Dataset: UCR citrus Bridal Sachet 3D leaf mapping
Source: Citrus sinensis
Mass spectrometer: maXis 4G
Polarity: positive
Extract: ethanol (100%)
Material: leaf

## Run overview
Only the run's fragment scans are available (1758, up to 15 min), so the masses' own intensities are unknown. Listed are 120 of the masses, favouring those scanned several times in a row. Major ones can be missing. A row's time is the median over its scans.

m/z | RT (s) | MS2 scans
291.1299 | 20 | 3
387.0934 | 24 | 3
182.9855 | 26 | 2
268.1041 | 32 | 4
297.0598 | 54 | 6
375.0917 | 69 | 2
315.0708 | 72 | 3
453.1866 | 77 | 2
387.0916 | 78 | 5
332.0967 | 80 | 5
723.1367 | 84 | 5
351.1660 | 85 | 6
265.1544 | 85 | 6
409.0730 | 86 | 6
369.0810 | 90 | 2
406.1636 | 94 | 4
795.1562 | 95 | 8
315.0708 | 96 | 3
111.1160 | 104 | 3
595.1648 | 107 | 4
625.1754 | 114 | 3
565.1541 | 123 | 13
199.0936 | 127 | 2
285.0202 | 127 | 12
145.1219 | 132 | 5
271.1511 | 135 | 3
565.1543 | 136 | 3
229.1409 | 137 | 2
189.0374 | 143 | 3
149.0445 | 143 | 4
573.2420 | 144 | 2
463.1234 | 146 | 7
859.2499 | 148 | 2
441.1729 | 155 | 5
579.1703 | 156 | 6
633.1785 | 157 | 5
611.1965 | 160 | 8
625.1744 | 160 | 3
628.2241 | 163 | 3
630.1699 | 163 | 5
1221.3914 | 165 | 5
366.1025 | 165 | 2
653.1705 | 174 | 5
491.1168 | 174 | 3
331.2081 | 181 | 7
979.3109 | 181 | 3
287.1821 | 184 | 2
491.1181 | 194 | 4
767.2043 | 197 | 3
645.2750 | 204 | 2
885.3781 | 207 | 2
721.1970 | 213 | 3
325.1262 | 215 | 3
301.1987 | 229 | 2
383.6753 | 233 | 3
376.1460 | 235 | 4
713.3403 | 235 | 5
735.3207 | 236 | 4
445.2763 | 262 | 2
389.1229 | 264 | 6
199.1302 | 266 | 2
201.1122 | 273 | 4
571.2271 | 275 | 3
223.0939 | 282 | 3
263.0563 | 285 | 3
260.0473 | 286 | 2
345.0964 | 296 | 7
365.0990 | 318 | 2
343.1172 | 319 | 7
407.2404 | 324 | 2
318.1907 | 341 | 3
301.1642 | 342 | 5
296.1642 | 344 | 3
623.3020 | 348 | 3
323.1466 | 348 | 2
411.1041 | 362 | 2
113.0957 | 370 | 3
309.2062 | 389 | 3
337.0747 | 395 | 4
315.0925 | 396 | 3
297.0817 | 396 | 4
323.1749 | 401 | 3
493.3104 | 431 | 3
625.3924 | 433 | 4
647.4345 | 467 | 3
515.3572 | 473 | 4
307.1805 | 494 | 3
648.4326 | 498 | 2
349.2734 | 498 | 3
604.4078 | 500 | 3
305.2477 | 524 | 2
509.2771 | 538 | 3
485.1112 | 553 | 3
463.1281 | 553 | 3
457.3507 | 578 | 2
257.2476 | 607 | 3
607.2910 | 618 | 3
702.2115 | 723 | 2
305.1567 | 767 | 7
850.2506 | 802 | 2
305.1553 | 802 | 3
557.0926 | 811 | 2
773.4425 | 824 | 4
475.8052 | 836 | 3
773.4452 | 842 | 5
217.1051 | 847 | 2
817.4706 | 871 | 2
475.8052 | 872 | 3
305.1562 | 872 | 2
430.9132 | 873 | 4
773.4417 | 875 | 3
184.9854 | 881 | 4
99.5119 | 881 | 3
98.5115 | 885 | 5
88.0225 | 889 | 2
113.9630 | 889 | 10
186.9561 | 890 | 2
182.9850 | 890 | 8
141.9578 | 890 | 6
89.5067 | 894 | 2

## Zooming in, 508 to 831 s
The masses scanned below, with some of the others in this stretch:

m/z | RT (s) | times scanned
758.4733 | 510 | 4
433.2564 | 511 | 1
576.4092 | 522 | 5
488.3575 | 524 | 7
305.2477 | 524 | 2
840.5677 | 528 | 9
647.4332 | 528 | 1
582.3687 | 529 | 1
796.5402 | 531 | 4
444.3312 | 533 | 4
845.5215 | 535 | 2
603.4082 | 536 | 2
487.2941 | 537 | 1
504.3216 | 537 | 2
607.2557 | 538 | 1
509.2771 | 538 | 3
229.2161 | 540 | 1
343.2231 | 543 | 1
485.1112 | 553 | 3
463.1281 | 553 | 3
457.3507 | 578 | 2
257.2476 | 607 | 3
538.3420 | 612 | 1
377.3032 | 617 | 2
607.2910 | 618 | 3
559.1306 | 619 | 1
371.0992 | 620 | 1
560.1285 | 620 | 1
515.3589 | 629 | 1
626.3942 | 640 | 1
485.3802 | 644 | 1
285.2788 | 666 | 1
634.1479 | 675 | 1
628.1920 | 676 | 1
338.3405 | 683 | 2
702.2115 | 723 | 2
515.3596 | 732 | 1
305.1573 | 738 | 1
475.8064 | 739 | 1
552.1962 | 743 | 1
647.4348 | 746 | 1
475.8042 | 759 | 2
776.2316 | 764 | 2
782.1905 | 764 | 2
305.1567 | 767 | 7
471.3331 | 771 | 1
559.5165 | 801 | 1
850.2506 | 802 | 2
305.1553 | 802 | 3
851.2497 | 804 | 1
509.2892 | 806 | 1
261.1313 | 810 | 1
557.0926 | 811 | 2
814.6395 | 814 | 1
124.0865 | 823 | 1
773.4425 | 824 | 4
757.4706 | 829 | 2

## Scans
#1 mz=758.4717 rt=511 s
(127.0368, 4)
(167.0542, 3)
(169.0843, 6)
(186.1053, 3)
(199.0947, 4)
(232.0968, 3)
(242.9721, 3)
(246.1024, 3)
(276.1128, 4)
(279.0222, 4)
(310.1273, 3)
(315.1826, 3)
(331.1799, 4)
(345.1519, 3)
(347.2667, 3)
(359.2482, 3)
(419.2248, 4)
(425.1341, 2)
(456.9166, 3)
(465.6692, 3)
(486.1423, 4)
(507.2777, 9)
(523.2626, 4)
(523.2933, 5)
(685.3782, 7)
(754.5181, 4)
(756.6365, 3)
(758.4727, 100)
Candidate ion formulas, none certain: C41H70NNaO8P+, score 0.15.

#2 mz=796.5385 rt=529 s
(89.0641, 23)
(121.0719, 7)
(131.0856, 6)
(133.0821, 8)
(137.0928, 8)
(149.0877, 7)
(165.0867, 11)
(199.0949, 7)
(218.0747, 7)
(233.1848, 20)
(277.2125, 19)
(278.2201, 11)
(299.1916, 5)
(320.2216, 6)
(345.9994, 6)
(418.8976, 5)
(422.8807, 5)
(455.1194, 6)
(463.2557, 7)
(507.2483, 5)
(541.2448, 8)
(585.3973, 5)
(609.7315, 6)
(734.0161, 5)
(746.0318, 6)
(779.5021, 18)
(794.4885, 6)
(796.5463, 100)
Best ion formula, uncertain: C40H78NO14+. This scan alone may not settle the call.

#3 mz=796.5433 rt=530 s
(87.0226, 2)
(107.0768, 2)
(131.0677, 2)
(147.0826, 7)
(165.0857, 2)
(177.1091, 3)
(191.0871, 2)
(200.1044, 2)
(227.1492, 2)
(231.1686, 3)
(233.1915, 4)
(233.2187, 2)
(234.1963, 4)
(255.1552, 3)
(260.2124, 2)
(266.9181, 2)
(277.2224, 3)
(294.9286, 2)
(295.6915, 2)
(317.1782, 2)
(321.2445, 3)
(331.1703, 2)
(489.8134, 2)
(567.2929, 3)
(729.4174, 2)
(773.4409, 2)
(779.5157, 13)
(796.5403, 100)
Best ion formula, uncertain: C40H78NO14+. This scan alone may not settle the call.

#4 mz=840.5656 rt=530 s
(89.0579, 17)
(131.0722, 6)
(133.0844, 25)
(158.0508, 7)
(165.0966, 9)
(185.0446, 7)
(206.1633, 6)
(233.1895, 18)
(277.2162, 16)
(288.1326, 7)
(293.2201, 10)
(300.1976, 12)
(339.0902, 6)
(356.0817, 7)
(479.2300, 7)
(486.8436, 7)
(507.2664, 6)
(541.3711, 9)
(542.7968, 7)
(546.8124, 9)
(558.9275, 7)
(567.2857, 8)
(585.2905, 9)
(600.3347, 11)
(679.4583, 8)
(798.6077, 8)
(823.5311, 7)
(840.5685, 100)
Best ion formula, uncertain: C42H82NO15+. This spectrum alone may not be enough to confirm it. Confidence 0.65.
Assigned peaks:
  89.0579 = C4H9O2+
  133.0844 = C6H13O3+
  185.0446 = C8H9O5+
  233.1895 = C16H25O+
  277.2162 = C18H29O2+
  300.1976 = C19H26NO2+
  339.0902 = C12H19O11+
  356.0817 = C11H18NO12+
  479.2300 = C18H39O14+
  679.4583 = C35H67O12+
  823.5311 = C42H79O15+ loss of NH3
  840.5685 = C42H82NO15+ (precursor)

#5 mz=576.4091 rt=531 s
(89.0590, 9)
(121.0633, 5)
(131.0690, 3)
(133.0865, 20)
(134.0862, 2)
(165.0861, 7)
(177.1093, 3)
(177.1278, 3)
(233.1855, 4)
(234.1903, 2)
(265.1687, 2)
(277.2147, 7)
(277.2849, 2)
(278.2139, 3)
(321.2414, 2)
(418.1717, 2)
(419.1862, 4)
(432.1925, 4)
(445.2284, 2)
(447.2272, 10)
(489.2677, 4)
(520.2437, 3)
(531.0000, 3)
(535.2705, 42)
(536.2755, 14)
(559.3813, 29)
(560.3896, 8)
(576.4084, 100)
Ion formula C30H58NO9+; adduct and structure open. This scan alone may not settle the call.

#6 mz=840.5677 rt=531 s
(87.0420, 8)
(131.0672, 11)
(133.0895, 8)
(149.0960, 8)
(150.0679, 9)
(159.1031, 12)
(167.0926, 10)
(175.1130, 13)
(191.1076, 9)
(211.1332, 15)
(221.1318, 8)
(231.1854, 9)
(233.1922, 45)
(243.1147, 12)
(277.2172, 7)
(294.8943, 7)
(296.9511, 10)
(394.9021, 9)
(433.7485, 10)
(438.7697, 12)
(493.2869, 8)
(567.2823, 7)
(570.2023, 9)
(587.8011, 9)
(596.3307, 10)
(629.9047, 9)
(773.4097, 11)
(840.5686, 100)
Best ion formula, uncertain: C42H82NO15+. This spectrum alone may not be enough to confirm it.

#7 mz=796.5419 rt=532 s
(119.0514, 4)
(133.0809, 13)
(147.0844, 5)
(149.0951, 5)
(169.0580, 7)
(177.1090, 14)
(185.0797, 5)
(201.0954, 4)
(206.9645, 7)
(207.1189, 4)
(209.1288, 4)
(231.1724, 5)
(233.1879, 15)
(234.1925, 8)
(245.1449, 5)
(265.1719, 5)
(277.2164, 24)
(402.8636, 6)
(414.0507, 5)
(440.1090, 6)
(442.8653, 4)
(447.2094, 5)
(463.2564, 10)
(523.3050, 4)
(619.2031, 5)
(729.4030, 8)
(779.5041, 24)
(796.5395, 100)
Best ion formula, uncertain: C40H78NO14+. This scan alone may not settle the call.

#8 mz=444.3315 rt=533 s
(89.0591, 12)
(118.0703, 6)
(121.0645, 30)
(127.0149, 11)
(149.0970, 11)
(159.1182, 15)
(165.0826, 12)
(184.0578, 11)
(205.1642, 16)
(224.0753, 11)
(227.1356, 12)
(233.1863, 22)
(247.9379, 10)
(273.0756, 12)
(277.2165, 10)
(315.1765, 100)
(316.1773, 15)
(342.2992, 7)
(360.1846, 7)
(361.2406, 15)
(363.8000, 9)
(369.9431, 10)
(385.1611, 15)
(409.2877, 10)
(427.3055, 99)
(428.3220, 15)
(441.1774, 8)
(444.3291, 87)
Likely CC(C)(C)CC(C)(C)c1ccc(OCCOCCOCCOCCOCCO)cc1 (C24H42O6, [M+NH4]+). Confidence 0.72. Class: Benzene and substituted derivatives. This scan alone may not settle the call.
Structure candidates for C24H42O6 [M+NH4]+, most likely first:
  CC(C)(C)CC(C)(C)c1ccc(OCCOCCOCCOCCOCCO)cc1 (0.72)
  none of these (0.28)
Assigned peaks:
  121.0645 = C8H9O+
  149.0970 = C10H13O+
  315.1765 = C16H27O6+ (piece *c1ccc(OCCOCCOCCOCCOCCO)cc1)
  342.2992 = C20H40NO3+
  427.3055 = C24H43O6+ loss of NH3
  444.3291 = C24H46NO6+ (precursor)

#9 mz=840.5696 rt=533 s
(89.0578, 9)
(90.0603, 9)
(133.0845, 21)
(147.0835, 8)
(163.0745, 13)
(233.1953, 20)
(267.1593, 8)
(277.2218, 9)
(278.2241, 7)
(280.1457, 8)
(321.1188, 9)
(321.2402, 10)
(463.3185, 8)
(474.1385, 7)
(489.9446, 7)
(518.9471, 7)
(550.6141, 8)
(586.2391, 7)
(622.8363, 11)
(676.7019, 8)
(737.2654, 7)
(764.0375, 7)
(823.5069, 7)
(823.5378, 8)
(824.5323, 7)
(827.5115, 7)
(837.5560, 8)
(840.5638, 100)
Best ion formula, uncertain: C42H82NO15+. This spectrum alone may not be enough to confirm it.

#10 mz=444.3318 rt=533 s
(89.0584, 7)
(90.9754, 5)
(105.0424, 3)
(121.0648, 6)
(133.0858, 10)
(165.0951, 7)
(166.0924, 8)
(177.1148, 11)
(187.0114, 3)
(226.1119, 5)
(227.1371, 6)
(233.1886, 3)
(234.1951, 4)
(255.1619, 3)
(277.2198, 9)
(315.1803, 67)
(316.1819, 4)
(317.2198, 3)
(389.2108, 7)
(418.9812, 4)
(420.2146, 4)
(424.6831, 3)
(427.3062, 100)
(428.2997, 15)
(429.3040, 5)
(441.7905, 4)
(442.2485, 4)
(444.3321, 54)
Likely CC(C)(C)CC(C)(C)c1ccc(OCCOCCOCCOCCOCCO)cc1 (C24H42O6, [M+NH4]+). Confidence 0.72. Class: Benzene and substituted derivatives. This scan alone may not settle the call.
Structure candidates for C24H42O6 [M+NH4]+, most likely first:
  CC(C)(C)CC(C)(C)c1ccc(OCCOCCOCCOCCOCCO)cc1 (0.72)
  none of these (0.28)
Assigned peaks:
  121.0648 = C8H9O+
  315.1803 = C16H27O6+ (piece *c1ccc(OCCOCCOCCOCCOCCO)cc1)
  427.3062 = C24H43O6+ loss of NH3
  428.2997 = C23H42NO6+ loss of CH4
  444.3321 = C24H46NO6+ (precursor)

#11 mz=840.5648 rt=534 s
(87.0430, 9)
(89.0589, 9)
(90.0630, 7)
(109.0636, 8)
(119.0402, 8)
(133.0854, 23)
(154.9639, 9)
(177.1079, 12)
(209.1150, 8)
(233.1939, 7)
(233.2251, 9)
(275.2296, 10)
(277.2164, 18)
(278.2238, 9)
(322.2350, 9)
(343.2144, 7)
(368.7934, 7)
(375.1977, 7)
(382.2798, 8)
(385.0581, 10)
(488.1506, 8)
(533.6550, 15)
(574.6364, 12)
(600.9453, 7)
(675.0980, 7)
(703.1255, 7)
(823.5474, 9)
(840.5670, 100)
Best ion formula, uncertain: C42H82NO15+. This spectrum alone may not be enough to confirm it.

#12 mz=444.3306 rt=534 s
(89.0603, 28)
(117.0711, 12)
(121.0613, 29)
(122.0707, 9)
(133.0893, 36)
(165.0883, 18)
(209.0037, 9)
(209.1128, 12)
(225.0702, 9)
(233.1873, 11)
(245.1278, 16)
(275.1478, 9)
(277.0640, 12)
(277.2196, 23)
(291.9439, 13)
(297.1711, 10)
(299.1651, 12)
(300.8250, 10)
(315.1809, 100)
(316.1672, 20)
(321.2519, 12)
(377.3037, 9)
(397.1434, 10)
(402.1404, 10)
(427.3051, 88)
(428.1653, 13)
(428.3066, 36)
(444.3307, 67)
Ion formula C24H46NO6+; adduct and structure open. Confidence 0.97. Class: Benzene and substituted derivatives. This scan alone may not settle the call.
Assigned peaks:
  233.1873 = C16H25O+
  275.1478 = C13H23O6+
  315.1809 = C16H27O6+
  427.3051 = C24H43O6+ loss of NH3
  444.3307 = C24H46NO6+ (precursor)

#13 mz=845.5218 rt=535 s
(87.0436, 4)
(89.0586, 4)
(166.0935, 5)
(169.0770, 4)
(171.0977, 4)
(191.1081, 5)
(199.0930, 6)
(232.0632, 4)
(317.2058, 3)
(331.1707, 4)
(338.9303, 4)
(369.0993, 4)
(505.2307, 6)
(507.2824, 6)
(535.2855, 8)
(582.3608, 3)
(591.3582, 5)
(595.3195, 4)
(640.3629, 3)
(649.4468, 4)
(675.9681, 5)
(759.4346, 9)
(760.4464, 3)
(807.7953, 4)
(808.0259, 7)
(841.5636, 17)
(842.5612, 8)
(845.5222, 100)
Small ions: 89.0586 C4H9O2+, 87.0436 C4H7O2+. Often a marker: 89.0586 (polyethylene glycol unit); isomers are possible.

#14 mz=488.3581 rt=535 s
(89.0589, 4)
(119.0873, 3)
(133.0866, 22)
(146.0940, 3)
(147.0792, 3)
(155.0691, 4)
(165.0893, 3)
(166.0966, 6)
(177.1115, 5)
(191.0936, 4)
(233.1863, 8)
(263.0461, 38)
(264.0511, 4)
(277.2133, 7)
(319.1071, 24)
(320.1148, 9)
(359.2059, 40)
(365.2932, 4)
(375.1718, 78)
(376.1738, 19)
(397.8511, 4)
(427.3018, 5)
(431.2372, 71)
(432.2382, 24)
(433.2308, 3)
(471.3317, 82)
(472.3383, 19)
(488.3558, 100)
Likely CC(C)(C)CC(C)(C)c1ccc(OCCOCCOCCOCCOCCOCCO)cc1 (C26H46O7, [M+NH4]+).

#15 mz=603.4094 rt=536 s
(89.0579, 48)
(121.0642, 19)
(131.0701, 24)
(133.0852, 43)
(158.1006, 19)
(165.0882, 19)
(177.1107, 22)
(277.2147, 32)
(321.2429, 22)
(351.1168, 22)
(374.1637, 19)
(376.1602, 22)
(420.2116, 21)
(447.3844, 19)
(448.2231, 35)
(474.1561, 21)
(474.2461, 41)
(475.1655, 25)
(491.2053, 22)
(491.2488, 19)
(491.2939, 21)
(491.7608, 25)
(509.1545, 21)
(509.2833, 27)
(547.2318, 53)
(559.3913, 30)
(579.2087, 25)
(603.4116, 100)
Best ion formula, uncertain: C32H59O10+. Much of the strong signal is not assigned to this ion.

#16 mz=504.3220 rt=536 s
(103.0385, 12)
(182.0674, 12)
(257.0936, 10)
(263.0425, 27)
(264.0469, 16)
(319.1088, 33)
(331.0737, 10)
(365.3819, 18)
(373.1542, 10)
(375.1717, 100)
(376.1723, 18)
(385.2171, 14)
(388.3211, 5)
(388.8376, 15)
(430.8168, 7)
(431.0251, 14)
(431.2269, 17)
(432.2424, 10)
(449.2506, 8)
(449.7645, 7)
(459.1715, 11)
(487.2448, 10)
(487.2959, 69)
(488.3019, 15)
Best ion formula, uncertain: C31H42N3O3+. This scan alone may not settle the call. Confidence 0.71.
Assigned peaks:
  103.0385 = C4H7O3+
  319.1088 = C19H15N2O3+
  375.1717 = C23H23N2O3+
  385.2171 = C27H29O2+
  487.2959 = C31H39N2O3+ loss of NH3

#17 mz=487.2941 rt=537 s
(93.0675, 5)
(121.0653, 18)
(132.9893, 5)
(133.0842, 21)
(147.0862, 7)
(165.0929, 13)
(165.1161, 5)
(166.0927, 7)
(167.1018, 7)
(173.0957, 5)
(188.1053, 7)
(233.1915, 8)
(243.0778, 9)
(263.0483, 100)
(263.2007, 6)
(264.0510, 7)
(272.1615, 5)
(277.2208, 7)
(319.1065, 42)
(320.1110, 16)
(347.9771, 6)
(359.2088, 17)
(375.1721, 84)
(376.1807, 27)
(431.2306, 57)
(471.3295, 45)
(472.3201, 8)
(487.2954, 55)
Best ion formula, uncertain: C29H44O4P+. Confidence 0.84. Class: Organic phosphoric acids and derivatives.
Structure candidates for C29H43O4P [M+H]+, most likely first:
  CC(C)(C)c1cc2c(c(C(C)(C)C)c1)OP(=O)(O)Oc1c(cc(C(C)(C)C)cc1C(C)(C)C)C2 (0.41)
  CC(C)(C)c1cc(C(C)(C)C)c2cc1Cc1cc(c(C(C)(C)C)cc1C(C)(C)C)OP(=O)(O)O2 (0.07)
  COP1(=O)Oc2c(cc(C(C)(C)C)cc2C(C)(C)C)-c2cc(C(C)(C)C)cc(C(C)(C)C)c2O1 (0.05)
  CC(C)(C)c1cc2c(cc1C(C)(C)C)OP(=O)(O)Oc1cc(C(C)(C)C)c(C(C)(C)C)cc1C2 (0.04)
  CC(C)(C)c1cc2c(c(C(C)(C)C)c1)Cc1c(cc(C(C)(C)C)cc1C(C)(C)C)OP(=O)(O)O2 (0.03)
  none of these (0.40)
Assigned peaks:
  121.0653 = C8H9O+
  173.0957 = C12H13O+
  319.1065 = C17H20O4P+
  375.1721 = C21H28O4P+
  431.2306 = C25H36O4P+ loss of C4H8
  487.2954 = C29H44O4P+ (precursor)

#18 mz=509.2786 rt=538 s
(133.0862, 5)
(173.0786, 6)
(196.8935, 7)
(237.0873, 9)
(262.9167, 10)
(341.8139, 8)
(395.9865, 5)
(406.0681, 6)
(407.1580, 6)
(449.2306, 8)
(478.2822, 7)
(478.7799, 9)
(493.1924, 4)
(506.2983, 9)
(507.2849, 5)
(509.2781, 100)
Best ion formula, uncertain: C29H43NaO4P+. Another ion of the same compound would help confirm this.

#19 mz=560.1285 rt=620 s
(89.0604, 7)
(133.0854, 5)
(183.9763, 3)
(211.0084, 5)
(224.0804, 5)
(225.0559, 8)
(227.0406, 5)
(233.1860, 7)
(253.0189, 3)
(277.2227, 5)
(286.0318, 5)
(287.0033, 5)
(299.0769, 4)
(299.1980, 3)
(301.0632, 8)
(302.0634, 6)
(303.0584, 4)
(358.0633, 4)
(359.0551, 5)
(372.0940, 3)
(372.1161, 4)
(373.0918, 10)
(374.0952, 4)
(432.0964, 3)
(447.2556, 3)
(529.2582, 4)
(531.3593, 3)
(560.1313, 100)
Small ions: 89.0604 C4H9O2+. Often a marker: 89.0604 (polyethylene glycol unit); isomers are possible.

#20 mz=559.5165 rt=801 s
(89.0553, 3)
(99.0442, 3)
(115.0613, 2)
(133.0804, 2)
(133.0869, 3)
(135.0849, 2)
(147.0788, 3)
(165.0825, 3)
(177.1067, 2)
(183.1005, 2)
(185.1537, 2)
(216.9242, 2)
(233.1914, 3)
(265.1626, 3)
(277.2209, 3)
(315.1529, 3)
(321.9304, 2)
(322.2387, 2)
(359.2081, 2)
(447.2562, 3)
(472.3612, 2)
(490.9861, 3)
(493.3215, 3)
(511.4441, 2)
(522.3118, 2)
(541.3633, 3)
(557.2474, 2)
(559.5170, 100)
Ion formula C34H68N2NaO2+; adduct and structure open. Another ion of the same compound would help confirm this.

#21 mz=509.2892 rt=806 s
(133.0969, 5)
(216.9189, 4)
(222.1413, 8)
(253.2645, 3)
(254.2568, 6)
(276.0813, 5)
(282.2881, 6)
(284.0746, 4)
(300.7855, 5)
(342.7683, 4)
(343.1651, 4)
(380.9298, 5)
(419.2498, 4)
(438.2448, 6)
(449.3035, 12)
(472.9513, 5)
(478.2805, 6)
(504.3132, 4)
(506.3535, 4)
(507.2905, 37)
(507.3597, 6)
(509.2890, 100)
Best ion formula, uncertain: C26H46KO7+. Another ion of the same compound would help confirm this.

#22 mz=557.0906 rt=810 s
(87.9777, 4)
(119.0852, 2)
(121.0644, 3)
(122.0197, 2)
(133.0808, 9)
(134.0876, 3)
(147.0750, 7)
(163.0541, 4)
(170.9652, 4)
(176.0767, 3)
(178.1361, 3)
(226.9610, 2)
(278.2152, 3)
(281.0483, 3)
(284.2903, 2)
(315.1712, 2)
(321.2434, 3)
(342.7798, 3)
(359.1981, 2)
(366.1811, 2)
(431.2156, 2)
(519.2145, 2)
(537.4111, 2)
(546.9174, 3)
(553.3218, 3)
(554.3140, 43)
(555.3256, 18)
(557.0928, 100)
Small ions: 147.0750 C5H11N2O3+, 119.0852 C9H11+.

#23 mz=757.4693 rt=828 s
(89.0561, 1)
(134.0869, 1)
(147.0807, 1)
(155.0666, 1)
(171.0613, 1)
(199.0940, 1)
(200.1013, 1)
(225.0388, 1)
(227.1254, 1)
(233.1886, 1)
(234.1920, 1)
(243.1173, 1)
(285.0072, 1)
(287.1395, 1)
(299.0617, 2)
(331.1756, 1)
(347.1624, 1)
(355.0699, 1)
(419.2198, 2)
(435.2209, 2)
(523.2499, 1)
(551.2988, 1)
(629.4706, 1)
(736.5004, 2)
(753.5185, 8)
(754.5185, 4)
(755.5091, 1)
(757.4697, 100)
Ion C38H70NaO13+, likely [M+Na]+ of C38H70O13; structure open. Another ion of the same compound would help confirm this. Confidence 0.89.
Assigned peaks:
  147.0807 = C10H11O+
  155.0666 = C6H12NaO3+
  171.0613 = C6H12NaO4+
  225.0388 = C10H9O6+
  299.0617 = C9H15O11+
  331.1756 = C16H27O7+
  419.2198 = C18H36NaO9+
  757.4697 = C38H70NaO13+ (precursor)

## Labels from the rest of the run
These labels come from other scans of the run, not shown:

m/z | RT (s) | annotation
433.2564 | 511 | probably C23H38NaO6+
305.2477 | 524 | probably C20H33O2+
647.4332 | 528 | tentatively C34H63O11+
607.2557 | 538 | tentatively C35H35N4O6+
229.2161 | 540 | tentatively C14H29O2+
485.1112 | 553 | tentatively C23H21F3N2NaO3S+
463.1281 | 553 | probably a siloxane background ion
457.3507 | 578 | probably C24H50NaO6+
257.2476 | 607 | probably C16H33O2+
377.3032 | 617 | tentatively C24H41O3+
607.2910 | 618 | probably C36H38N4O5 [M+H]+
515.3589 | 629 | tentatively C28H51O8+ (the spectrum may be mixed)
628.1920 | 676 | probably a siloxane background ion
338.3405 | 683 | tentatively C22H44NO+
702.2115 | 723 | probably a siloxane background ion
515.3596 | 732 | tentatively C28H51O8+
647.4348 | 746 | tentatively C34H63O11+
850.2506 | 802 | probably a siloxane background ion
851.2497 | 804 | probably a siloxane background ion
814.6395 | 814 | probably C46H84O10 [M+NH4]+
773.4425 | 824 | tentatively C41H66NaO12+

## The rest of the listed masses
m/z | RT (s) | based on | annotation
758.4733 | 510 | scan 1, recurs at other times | no label (perhaps background, or a peak's tail)
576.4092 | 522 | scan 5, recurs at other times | probably C30H58NO9+ (perhaps background, or a peak's tail)
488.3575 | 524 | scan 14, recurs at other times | likely CC(C)(C)CC(C)(C)c1ccc(OCCOCCOCCOCCOCCOCCO)cc1, C26H46O7 [M+NH4]+, usually a lab contaminant (perhaps background, or a peak's tail)
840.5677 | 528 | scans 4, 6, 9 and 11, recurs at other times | tentatively C42H82NO15+ (perhaps background, or a peak's tail)
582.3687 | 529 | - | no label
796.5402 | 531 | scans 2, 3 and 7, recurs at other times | tentatively C40H78NO14+ (perhaps background, or a peak's tail)
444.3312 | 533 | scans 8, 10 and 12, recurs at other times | likely CC(C)(C)CC(C)(C)c1ccc(OCCOCCOCCOCCOCCO)cc1, C24H42O6 [M+NH4]+, usually a lab contaminant (perhaps background, or a peak's tail)
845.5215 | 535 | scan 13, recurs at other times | no label (perhaps background, or a peak's tail)
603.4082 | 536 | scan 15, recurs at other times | tentatively C32H59O10+ (the spectrum may be mixed) (perhaps background, or a peak's tail)
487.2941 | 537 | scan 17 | tentatively C29H44O4P+
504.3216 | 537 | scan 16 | tentatively C31H42N3O3+
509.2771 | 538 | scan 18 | tentatively C29H43NaO4P+
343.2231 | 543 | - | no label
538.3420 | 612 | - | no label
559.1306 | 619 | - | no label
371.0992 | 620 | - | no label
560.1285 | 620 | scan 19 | no label
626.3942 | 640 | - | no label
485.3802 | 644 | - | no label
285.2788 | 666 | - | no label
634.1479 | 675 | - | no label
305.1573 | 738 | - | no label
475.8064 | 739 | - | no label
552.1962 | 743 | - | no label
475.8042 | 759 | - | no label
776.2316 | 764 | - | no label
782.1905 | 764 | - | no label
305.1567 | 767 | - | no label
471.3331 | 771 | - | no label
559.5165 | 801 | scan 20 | probably C34H68N2NaO2+
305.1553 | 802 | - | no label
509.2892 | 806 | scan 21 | tentatively C26H46KO7+
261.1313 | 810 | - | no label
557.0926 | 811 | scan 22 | no label
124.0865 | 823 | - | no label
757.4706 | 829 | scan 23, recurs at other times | probably C38H70O13 [M+Na]+ (perhaps background, or a peak's tail)